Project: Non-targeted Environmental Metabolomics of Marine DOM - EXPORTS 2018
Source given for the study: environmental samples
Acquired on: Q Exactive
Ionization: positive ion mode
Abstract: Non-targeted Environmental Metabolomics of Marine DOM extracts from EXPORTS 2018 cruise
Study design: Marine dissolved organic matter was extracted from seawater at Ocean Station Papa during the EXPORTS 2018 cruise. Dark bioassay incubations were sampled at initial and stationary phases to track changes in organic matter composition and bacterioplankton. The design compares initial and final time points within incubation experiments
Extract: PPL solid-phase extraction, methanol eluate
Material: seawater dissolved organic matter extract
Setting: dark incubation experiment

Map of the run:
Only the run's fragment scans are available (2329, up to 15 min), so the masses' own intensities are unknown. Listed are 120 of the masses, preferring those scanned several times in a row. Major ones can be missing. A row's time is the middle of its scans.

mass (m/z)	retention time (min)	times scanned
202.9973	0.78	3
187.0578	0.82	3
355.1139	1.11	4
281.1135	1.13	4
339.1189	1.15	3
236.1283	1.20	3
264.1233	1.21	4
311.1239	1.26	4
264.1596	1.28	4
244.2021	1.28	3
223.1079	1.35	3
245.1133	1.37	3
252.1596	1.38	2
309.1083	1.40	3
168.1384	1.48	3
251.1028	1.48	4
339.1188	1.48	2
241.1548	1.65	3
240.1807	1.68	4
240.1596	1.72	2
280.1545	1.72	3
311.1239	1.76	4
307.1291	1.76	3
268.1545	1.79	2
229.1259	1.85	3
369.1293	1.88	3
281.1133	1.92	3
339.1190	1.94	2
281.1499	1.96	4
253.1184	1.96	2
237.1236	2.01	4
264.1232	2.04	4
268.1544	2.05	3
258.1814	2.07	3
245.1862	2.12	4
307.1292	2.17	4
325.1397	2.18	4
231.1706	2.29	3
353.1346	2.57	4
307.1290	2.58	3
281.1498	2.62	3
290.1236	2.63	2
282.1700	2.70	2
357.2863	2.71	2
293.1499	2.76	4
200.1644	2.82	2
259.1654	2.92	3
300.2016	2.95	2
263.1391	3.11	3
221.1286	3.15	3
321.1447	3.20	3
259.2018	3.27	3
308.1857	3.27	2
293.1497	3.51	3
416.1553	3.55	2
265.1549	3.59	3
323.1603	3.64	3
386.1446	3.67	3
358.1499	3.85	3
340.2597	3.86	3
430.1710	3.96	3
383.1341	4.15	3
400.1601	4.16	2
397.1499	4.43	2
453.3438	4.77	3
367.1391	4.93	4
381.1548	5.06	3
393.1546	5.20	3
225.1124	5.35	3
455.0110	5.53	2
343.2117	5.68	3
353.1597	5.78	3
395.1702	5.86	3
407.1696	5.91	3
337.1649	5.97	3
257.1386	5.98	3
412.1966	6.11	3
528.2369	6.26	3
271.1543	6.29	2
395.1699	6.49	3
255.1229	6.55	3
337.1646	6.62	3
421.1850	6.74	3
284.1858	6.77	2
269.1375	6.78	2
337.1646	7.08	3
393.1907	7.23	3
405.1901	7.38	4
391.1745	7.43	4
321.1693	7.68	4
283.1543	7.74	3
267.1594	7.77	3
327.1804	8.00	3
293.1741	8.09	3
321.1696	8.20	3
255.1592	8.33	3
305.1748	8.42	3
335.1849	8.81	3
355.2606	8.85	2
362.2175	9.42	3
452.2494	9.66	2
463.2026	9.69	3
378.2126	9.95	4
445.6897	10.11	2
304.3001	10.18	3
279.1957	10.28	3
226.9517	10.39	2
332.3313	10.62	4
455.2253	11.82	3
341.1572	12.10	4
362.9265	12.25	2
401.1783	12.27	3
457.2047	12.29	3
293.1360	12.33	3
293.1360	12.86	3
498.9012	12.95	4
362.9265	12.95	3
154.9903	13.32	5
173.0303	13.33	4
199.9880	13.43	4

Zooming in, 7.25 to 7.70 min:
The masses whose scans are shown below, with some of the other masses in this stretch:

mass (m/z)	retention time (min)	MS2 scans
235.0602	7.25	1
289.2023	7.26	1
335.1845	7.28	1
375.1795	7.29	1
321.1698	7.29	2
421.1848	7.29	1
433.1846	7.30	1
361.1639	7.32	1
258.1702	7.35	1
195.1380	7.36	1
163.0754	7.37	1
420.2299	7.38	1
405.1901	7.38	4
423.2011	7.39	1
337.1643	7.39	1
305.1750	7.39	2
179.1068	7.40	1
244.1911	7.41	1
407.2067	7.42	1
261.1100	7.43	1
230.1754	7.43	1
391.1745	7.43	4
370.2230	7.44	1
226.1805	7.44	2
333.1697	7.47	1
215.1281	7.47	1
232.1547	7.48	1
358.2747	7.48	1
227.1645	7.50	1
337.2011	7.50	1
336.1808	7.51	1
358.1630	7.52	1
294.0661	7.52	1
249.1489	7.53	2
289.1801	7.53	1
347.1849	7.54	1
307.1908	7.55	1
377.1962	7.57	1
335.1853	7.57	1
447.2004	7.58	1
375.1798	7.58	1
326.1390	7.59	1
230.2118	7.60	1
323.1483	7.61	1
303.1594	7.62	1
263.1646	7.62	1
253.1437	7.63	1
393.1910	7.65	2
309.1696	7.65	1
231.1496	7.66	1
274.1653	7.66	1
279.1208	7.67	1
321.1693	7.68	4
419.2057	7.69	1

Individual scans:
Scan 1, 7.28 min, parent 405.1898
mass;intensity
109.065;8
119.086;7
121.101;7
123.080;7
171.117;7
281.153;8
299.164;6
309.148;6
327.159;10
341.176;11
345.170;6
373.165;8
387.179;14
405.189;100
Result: Ion C22H29O7+, likely [M+H]+ of C22H28O7; structure open. Estimated probability 0.87.
Assigned peaks:
- 405.189 precursor
- 373.165 C21H25O6+ loss of CH4O
- 345.170 C20H25O5+ loss of C2H4O2
- 327.159 C20H23O4+ loss of C2H6O3
- 309.148 C20H21O3+
- 299.164 C19H23O3+
- 281.153 C19H21O2+
- 171.117 C13H15+
- 121.101 C9H13+
- 119.086 C9H11+
- 109.065 C7H9O+

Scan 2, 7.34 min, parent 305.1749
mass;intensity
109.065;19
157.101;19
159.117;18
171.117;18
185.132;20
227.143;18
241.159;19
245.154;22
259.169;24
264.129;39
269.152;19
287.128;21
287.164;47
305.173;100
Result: Mass differences fit H2O to 287.164, CH2O2 to 259.169, C2H4O2 to 245.154, CH2O2 + H2O to 241.159. By mass alone: 171.117 C13H15+, 159.117 C12H15+, 157.101 C12H13+, 109.065 C7H9O+. No formula scored well. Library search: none.

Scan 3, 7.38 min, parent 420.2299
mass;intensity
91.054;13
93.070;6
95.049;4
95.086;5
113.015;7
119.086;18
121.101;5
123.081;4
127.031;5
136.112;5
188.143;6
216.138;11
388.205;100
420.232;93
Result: By mass alone: 136.112 C9H14N+, 119.086 C9H11+, 95.086 C7H11+, 93.070 C7H9+, 91.054 C7H7+. No formula scored well. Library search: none.

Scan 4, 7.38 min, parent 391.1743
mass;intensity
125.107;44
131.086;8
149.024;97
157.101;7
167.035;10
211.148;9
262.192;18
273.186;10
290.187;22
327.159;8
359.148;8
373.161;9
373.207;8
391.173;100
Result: Ion C21H27O7+, likely [M+H]+ of C21H26O7; structure open. A better scan would help confirm this. Estimated probability 0.73.
Assigned peaks:
- 391.173 precursor
- 359.148 C20H23O6+ loss of CH4O
- 327.159 C20H23O4+ loss of CH2O2 + H2O
- 273.186 C18H25O2+
- 211.148 C16H19+
- 167.035 C8H7O4+
- 157.101 C12H13+
- 149.024 C8H5O3+
- 131.086 C10H11+

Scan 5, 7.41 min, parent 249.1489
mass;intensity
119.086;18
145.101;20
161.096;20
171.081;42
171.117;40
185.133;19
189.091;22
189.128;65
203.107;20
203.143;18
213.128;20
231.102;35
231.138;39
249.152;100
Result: Formula C15H20O3, ion [M+H]+. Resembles parthenolide (C12CCC(C)=CCCC3(C)OC3C1OC(=O)C2=C) but not peak for peak; possibly an isomer. Alternative with the same formula: Damsin (C=C1C(=O)OC2C1CCC(C)C1CCC(=O)C12C).
Assigned peaks:
- 231.138 C15H19O2+ loss of H2O
- 213.128 C15H17O+ loss of 2 H2O
- 203.143 C14H19O+ loss of CH2O2
- 203.107 C13H15O2+ loss of C2H6O
- 189.128 C13H17O+ loss of C2H4O2
- 189.091 C12H13O2+ loss of C3H8O
- 185.133 C14H17+ loss of CH2O2 + H2O
- 171.117 C13H15+ loss of C2H6O3
- 171.081 C12H11O+
- 161.096 C11H13O+ loss of C4H8O2
- 145.101 C11H13+
- 119.086 C9H11+

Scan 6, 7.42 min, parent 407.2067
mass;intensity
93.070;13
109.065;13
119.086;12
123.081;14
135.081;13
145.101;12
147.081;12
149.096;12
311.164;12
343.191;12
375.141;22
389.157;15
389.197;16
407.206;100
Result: Ion C22H31O7+, likely [M+H]+ of C22H30O7; structure open. Estimated probability 0.83. Class: Prenol lipids.
Assigned peaks:
- 407.206 precursor
- 343.191 C21H27O4+ loss of CH2O2 + H2O
- 311.164 C20H23O3+
- 149.096 C10H13O+
- 147.081 C10H11O+
- 145.101 C11H13+
- 135.081 C9H11O+
- 119.086 C9H11+
- 109.065 C7H9O+
- 93.070 C7H9+

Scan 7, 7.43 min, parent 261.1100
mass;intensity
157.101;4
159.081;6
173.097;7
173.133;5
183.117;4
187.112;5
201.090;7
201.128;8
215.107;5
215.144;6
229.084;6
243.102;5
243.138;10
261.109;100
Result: Best ion formula, uncertain: C13H18NaO4+. Estimated probability 0.77.
Assigned peaks:
- 261.109 precursor
- 229.084 C12H14NaO3+ loss of CH4O
- 201.090 C13H13O2+
- 187.112 C13H15O+
- 173.097 C12H13O+
- 159.081 C11H11O+
- 157.101 C12H13+

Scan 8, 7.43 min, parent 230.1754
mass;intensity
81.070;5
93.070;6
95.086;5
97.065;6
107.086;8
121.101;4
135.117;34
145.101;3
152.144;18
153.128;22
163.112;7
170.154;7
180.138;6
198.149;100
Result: Ion C12H24NO3+, likely [M+H]+ of C12H23NO3; structure open. Estimated probability 1.00.
Assigned peaks:
- 198.149 C11H20NO2+ loss of CH4O
- 180.138 C11H18NO+
- 170.154 C10H20NO+ loss of C2H4O2
- 163.112 C11H15O+
- 153.128 C10H17O+ loss of C2H7NO2
- 152.144 C10H18N+ loss of C2H6O3
- 135.117 C10H15+
- 107.086 C8H11+
- 97.065 C6H9O+
- 95.086 C7H11+
- 93.070 C7H9+
- 81.070 C6H9+

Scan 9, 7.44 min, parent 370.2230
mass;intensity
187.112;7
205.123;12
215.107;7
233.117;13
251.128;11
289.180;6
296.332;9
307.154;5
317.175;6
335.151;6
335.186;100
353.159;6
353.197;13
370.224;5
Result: Ion C19H32NO6+, likely [M+NH4]+ of C19H28O6; structure open. Estimated probability 0.97.
Assigned peaks:
- 370.224 precursor
- 353.197 C19H29O6+ loss of NH3
- 335.186 C19H27O5+ loss of H2O + NH3
- 317.175 C19H25O4+ loss of 2 H2O + NH3
- 307.154 C17H23O5+
- 289.180 C18H25O3+
- 251.128 C14H19O4+
- 205.123 C13H17O2+
- 187.112 C13H15O+

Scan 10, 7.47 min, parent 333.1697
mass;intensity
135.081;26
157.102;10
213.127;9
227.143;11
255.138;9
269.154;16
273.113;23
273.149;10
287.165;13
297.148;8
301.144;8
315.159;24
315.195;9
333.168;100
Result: Composition C19H25O5+; not identified further. Estimated probability 1.00.
Assigned peaks:
- 333.168 precursor
- 315.159 C19H23O4+ loss of H2O
- 301.144 C18H21O4+ loss of CH4O
- 297.148 C19H21O3+ loss of 2 H2O
- 287.165 C18H23O3+ loss of CH2O2
- 273.149 C17H21O3+ loss of C2H4O2
- 273.113 C16H17O4+ loss of C3H8O
- 269.154 C18H21O2+ loss of CH2O2 + H2O
- 255.138 C17H19O2+ loss of C2H6O3
- 227.143 C16H19O+
- 213.127 C15H17O+
- 157.102 C12H13+
- 135.081 C9H11O+

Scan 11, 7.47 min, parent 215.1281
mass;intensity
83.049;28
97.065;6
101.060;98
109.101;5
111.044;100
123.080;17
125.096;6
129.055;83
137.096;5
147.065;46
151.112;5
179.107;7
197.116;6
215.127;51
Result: Composition C11H19O4+; not identified further. Estimated probability 1.00.
Assigned peaks:
- 215.127 precursor
- 197.116 C11H17O3+ loss of H2O
- 179.107 C11H15O2+ loss of 2 H2O
- 151.112 C10H15O+ loss of CH2O2 + H2O
- 147.065 C6H11O4+ loss of C5H8
- 137.096 C9H13O+ loss of C2H6O3
- 129.055 C6H9O3+ loss of C5H10O
- 125.096 C8H13O+ loss of C3H6O3
- 111.044 C6H7O2+
- 109.101 C8H13+
- 101.060 C5H9O2+
- 97.065 C6H9O+
- 83.049 C5H7O+

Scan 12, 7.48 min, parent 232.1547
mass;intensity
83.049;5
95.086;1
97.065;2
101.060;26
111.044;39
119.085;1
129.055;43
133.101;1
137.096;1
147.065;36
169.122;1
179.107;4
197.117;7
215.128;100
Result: Composition C11H22NO4+; not identified further. Estimated probability 1.00.
Assigned peaks:
- 215.128 C11H19O4+ loss of NH3
- 197.117 C11H17O3+ loss of H2O + NH3
- 147.065 C6H11O4+ loss of C5H11N
- 129.055 C6H9O3+
- 111.044 C6H7O2+
- 101.060 C5H9O2+
- 83.049 C5H7O+

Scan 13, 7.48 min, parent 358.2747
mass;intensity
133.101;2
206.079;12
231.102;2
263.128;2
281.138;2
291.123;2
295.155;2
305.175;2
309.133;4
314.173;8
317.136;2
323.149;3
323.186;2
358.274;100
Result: By mass alone: 133.101 C10H13+. No formula scored well. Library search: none.

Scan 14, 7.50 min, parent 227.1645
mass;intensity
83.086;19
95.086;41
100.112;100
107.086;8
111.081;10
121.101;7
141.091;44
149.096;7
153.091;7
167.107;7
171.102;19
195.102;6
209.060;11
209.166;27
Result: Ion C13H23O3+, likely [M+H]+ of C13H22O3; structure open.

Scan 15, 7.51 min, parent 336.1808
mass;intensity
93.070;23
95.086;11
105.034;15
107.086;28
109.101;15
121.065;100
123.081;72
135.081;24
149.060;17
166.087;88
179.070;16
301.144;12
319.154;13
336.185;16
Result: Composition C18H26NO5+; not identified further. Estimated probability 1.00.
Assigned peaks:
- 336.185 precursor
- 319.154 C18H23O5+ loss of NH3
- 301.144 C18H21O4+ loss of H2O + NH3
- 179.070 C10H11O3+
- 166.087 C9H12NO2+
- 149.060 C9H9O2+
- 135.081 C9H11O+
- 121.065 C8H9O+
- 109.101 C8H13+
- 107.086 C8H11+
- 105.034 C7H5O+
- 95.086 C7H11+
- 93.070 C7H9+

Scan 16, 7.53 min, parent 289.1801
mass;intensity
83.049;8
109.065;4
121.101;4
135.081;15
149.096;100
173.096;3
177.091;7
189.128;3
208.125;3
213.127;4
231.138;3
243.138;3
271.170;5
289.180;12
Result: Composition C18H25O3+; not identified further. Estimated probability 1.00.
Assigned peaks:
- 289.180 precursor
- 271.170 C18H23O2+ loss of H2O
- 213.127 C15H17O+ loss of C3H8O2
- 177.091 C11H13O2+
- 149.096 C10H13O+
- 135.081 C9H11O+
- 121.101 C9H13+
- 109.065 C7H9O+
- 83.049 C5H7O+

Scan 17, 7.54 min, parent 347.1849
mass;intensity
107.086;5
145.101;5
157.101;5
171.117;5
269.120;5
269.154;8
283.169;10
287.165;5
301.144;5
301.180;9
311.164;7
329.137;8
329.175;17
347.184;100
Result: Composition C20H27O5+; not identified further. Estimated probability 1.00.
Assigned peaks:
- 347.184 precursor
- 329.175 C20H25O4+ loss of H2O
- 311.164 C20H23O3+ loss of 2 H2O
- 301.180 C19H25O3+ loss of CH2O2
- 301.144 C18H21O4+ loss of C2H6O
- 287.165 C18H23O3+ loss of C2H4O2
- 283.169 C19H23O2+ loss of CH2O2 + H2O
- 269.154 C18H21O2+ loss of C2H6O3
- 171.117 C13H15+
- 157.101 C12H13+
- 145.101 C11H13+
- 107.086 C8H11+

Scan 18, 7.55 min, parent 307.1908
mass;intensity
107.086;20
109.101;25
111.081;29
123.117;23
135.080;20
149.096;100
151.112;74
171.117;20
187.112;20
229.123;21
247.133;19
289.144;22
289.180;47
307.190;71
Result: Composition C18H27O4+; not identified further. Estimated probability 1.00.
Assigned peaks:
- 307.190 precursor
- 289.180 C18H25O3+ loss of H2O
- 247.133 C15H19O3+ loss of C3H8O
- 229.123 C15H17O2+
- 187.112 C13H15O+
- 171.117 C13H15+
- 151.112 C10H15O+
- 149.096 C10H13O+
- 135.080 C9H11O+
- 123.117 C9H15+
- 111.081 C7H11O+
- 109.101 C8H13+
- 107.086 C8H11+

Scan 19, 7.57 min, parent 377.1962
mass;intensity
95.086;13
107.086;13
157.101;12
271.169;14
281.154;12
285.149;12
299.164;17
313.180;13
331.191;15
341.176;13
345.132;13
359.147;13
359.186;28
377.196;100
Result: Ion C21H29O6+, likely [M+H]+ of C21H28O6; structure open. Estimated probability 0.85.
Assigned peaks:
- 377.196 precursor
- 359.186 C21H27O5+ loss of H2O
- 341.176 C21H25O4+ loss of 2 H2O
- 331.191 C20H27O4+ loss of CH2O2
- 313.180 C20H25O3+ loss of CH2O2 + H2O
- 299.164 C19H23O3+ loss of C2H6O3
- 285.149 C18H21O3+ loss of C3H8O3
- 281.154 C19H21O2+
- 271.169 C18H23O2+
- 157.101 C12H13+
- 107.086 C8H11+
- 95.086 C7H11+

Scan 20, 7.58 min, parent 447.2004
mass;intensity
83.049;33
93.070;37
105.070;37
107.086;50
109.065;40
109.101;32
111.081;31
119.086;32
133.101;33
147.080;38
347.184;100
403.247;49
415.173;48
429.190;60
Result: Best ion formula, uncertain: C24H31O8+. A better scan would help confirm this. Estimated probability 0.67.
Assigned peaks:
- 429.190 C24H29O7+ loss of H2O
- 147.080 C10H11O+
- 133.101 C10H13+
- 119.086 C9H11+
- 111.081 C7H11O+
- 109.101 C8H13+
- 109.065 C7H9O+
- 107.086 C8H11+
- 105.070 C8H9+
- 93.070 C7H9+
- 83.049 C5H7O+

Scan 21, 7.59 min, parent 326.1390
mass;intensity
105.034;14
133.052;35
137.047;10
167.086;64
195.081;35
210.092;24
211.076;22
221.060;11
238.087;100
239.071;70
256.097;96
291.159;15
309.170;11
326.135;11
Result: Best ion formula, uncertain: C19H20NO4+. Estimated probability 0.82.
Assigned peaks:
- 326.135 precursor
- 256.097 C15H14NO3+ loss of C4H6O
- 239.071 C15H11O3+ loss of C4H9NO
- 238.087 C15H12NO2+ loss of C4H8O2
- 221.060 C15H9O2+
- 211.076 C14H11O2+
- 210.092 C14H12NO+
- 195.081 C14H11O+
- 167.086 C13H11+
- 137.047 C7H7NO2+•
- 133.052 C8H7NO+•
- 105.034 C7H5O+

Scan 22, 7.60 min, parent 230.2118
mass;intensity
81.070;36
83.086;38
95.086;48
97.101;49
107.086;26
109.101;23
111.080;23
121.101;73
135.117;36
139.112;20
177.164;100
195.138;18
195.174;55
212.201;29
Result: Composition C13H28NO2+; not identified further. Estimated probability 0.99. Class: Fatty Acyls.
Assigned peaks:
- 212.201 C13H26NO+ loss of H2O
- 195.174 C13H23O+ loss of H2O + NH3
- 177.164 C13H21+ loss of 2 H2O + NH3
- 135.117 C10H15+
- 121.101 C9H13+
- 111.080 C7H11O+
- 109.101 C8H13+
- 107.086 C8H11+
- 97.101 C7H13+
- 95.086 C7H11+
- 83.086 C6H11+
- 81.070 C6H9+

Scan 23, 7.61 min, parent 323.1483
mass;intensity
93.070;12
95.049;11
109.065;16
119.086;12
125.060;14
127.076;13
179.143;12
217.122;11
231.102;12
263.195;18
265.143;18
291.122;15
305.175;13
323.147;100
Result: Composition C17H23O6+; not identified further. Estimated probability 1.00.
Assigned peaks:
- 323.147 precursor
- 291.122 C16H19O5+ loss of CH4O
- 265.143 C15H21O4+ loss of C2H2O2
- 231.102 C14H15O3+ loss of C3H8O3
- 217.122 C14H17O2+
- 179.143 C12H19O+
- 127.076 C7H11O2+
- 125.060 C7H9O2+
- 119.086 C9H11+
- 109.065 C7H9O+
- 95.049 C6H7O+
- 93.070 C7H9+

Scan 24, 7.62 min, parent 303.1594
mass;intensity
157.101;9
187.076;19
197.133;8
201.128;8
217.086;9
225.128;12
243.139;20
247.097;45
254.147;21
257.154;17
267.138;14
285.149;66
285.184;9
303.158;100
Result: Composition C18H23O4+; not identified further. Estimated probability 1.00.
Assigned peaks:
- 303.158 precursor
- 285.149 C18H21O3+ loss of H2O
- 267.138 C18H19O2+ loss of 2 H2O
- 257.154 C17H21O2+ loss of CH2O2
- 247.097 C14H15O4+ loss of C4H8
- 243.139 C16H19O2+ loss of C2H4O2
- 225.128 C16H17O+ loss of C2H6O3
- 217.086 C13H13O3+ loss of C5H10O
- 201.128 C14H17O+
- 197.133 C15H17+
- 187.076 C12H11O2+
- 157.101 C12H13+

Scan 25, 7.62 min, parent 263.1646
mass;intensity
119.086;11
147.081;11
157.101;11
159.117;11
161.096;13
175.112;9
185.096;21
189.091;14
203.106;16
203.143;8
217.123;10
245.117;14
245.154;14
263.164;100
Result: Composition C16H23O3+; not identified further. Estimated probability 1.00.
Assigned peaks:
- 263.164 precursor
- 245.154 C16H21O2+ loss of H2O
- 217.123 C14H17O2+ loss of C2H6O
- 203.143 C14H19O+ loss of C2H4O2
- 203.106 C13H15O2+ loss of C3H8O
- 189.091 C12H13O2+ loss of C4H10O
- 185.096 C13H13O+
- 175.112 C12H15O+ loss of C4H8O2
- 161.096 C11H13O+
- 159.117 C12H15+
- 157.101 C12H13+
- 147.081 C10H11O+
- 119.086 C9H11+

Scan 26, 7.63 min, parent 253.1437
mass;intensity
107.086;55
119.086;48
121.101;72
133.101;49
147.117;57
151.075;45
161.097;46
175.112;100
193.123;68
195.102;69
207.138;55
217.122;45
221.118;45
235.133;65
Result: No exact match. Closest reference: artemisinin, CC1CCC2C(C)C(=O)OC3OC4(C)CCC1C32OO4 ([M+H-H2O]+ 265.1434), shifted by -12.0000 (-C). That gives C14H21O4+. The scaffold is a hypothesis.
Assigned peaks:
- 235.133 C14H19O3+ loss of H2O
- 217.122 C14H17O2+ loss of 2 H2O
- 207.138 C13H19O2+ loss of CH2O2
- 195.102 C11H15O3+ loss of C3H6O
- 193.123 C12H17O2+ loss of C2H4O2
- 175.112 C12H15O+ loss of C2H6O3
- 161.097 C11H13O+ loss of C3H8O3
- 151.075 C9H11O2+
- 147.117 C11H15+
- 133.101 C10H13+
- 121.101 C9H13+
- 119.086 C9H11+
- 107.086 C8H11+

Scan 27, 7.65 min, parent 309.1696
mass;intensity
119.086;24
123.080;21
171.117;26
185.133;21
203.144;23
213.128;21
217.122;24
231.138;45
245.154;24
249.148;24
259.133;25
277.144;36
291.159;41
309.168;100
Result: Composition C17H25O5+; not identified further. Estimated probability 1.00.
Assigned peaks:
- 309.168 precursor
- 291.159 C17H23O4+ loss of H2O
- 277.144 C16H21O4+ loss of CH4O
- 259.133 C16H19O3+
- 249.148 C15H21O3+ loss of C2H4O2
- 245.154 C16H21O2+ loss of CH2O2 + H2O
- 231.138 C15H19O2+ loss of C2H6O3
- 217.122 C14H17O2+ loss of C3H8O3
- 213.128 C15H17O+
- 203.144 C14H19O+
- 185.133 C14H17+
- 171.117 C13H15+
- 119.086 C9H11+

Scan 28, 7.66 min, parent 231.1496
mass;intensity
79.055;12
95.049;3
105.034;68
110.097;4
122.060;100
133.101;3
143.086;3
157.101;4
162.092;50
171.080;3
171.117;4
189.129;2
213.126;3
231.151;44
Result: Ion C14H19N2O+, likely [M+H]+ of C14H18N2O; structure open. Estimated probability 0.96. Class: Benzene and substituted derivatives.
Assigned peaks:
- 231.151 precursor
- 171.117 C13H15+ loss of CH4N2O
- 162.092 C10H12NO+ loss of C4H7N
- 122.060 C7H8NO+
- 105.034 C7H5O+
- 79.055 C6H7+

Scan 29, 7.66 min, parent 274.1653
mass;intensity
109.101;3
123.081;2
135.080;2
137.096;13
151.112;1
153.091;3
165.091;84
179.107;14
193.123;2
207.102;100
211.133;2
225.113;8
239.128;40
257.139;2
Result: Composition C13H24NO5+; not identified further. Estimated probability 0.99.
Assigned peaks:
- 239.128 C13H19O4+ loss of H2O + NH3
- 225.113 C12H17O4+
- 207.102 C12H15O3+
- 179.107 C11H15O2+
- 165.091 C10H13O2+
- 137.096 C9H13O+

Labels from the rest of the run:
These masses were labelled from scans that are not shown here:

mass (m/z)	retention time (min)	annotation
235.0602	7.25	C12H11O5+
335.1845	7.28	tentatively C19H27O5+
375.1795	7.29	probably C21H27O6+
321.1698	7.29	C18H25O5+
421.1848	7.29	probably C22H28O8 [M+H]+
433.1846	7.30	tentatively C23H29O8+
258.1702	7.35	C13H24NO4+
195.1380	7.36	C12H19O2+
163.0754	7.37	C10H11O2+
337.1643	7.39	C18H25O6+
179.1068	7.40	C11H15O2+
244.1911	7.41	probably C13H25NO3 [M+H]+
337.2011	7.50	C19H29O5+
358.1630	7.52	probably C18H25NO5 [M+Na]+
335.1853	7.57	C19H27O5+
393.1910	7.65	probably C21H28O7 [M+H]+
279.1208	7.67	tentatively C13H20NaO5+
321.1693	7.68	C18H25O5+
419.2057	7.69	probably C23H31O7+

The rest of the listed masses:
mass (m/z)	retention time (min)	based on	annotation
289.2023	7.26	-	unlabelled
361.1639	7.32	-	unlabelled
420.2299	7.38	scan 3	unlabelled
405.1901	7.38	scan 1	probably C22H28O7 [M+H]+
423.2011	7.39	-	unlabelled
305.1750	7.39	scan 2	unlabelled
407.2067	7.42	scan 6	probably C22H30O7 [M+H]+
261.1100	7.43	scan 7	tentatively C13H18NaO4+
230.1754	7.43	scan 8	probably C12H23NO3 [M+H]+
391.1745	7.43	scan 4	probably C21H26O7 [M+H]+
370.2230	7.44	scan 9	probably C19H28O6 [M+NH4]+
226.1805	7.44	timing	probably [M+H-H2O]+ of the molecule that gives 244.1911 (C13H25NO3)
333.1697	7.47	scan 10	C19H25O5+
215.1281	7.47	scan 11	C11H19O4+
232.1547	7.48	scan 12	C11H22NO4+
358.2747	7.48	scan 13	unlabelled
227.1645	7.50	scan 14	probably C13H22O3 [M+H]+
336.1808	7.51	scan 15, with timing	probably [M+H]+ of the molecule that gives 358.1630 (C18H25NO5)
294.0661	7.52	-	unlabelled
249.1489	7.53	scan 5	tentatively parthenolide or an isomer, C15H20O3 [M+H]+
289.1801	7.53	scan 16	C18H25O3+
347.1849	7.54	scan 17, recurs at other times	C20H27O5+ (perhaps background, or a peak's tail)
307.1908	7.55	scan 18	C18H27O4+
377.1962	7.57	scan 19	probably C21H28O6 [M+H]+
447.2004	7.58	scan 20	tentatively C24H31O8+
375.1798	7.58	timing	probably [M+H-H2O]+ of the molecule that gives 393.1910 (C21H28O7)
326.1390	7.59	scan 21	tentatively C19H20NO4+
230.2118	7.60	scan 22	C13H28NO2+
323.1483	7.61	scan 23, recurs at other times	C17H23O6+ (perhaps background, or a peak's tail)
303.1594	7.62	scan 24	C18H23O4+
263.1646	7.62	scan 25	C16H23O3+
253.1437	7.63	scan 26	C14H21O4+
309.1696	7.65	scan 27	C17H25O5+
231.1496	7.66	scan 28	probably C14H18N2O [M+H]+
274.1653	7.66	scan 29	C13H24NO5+

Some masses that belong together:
- At 7.41 min, 2 masses probably come from one molecule, C13H25NO3: 244.1911 [M+H]+ and 226.1805 [M+H-H2O]+.
- At 7.52 min, 2 masses probably come from one molecule, C18H25NO5: 358.1630 [M+Na]+ and 336.1808 [M+H]+.
- At 7.65 min, 2 masses probably come from one molecule, C21H28O7: 393.1910 [M+H]+ and 375.1798 [M+H-H2O]+.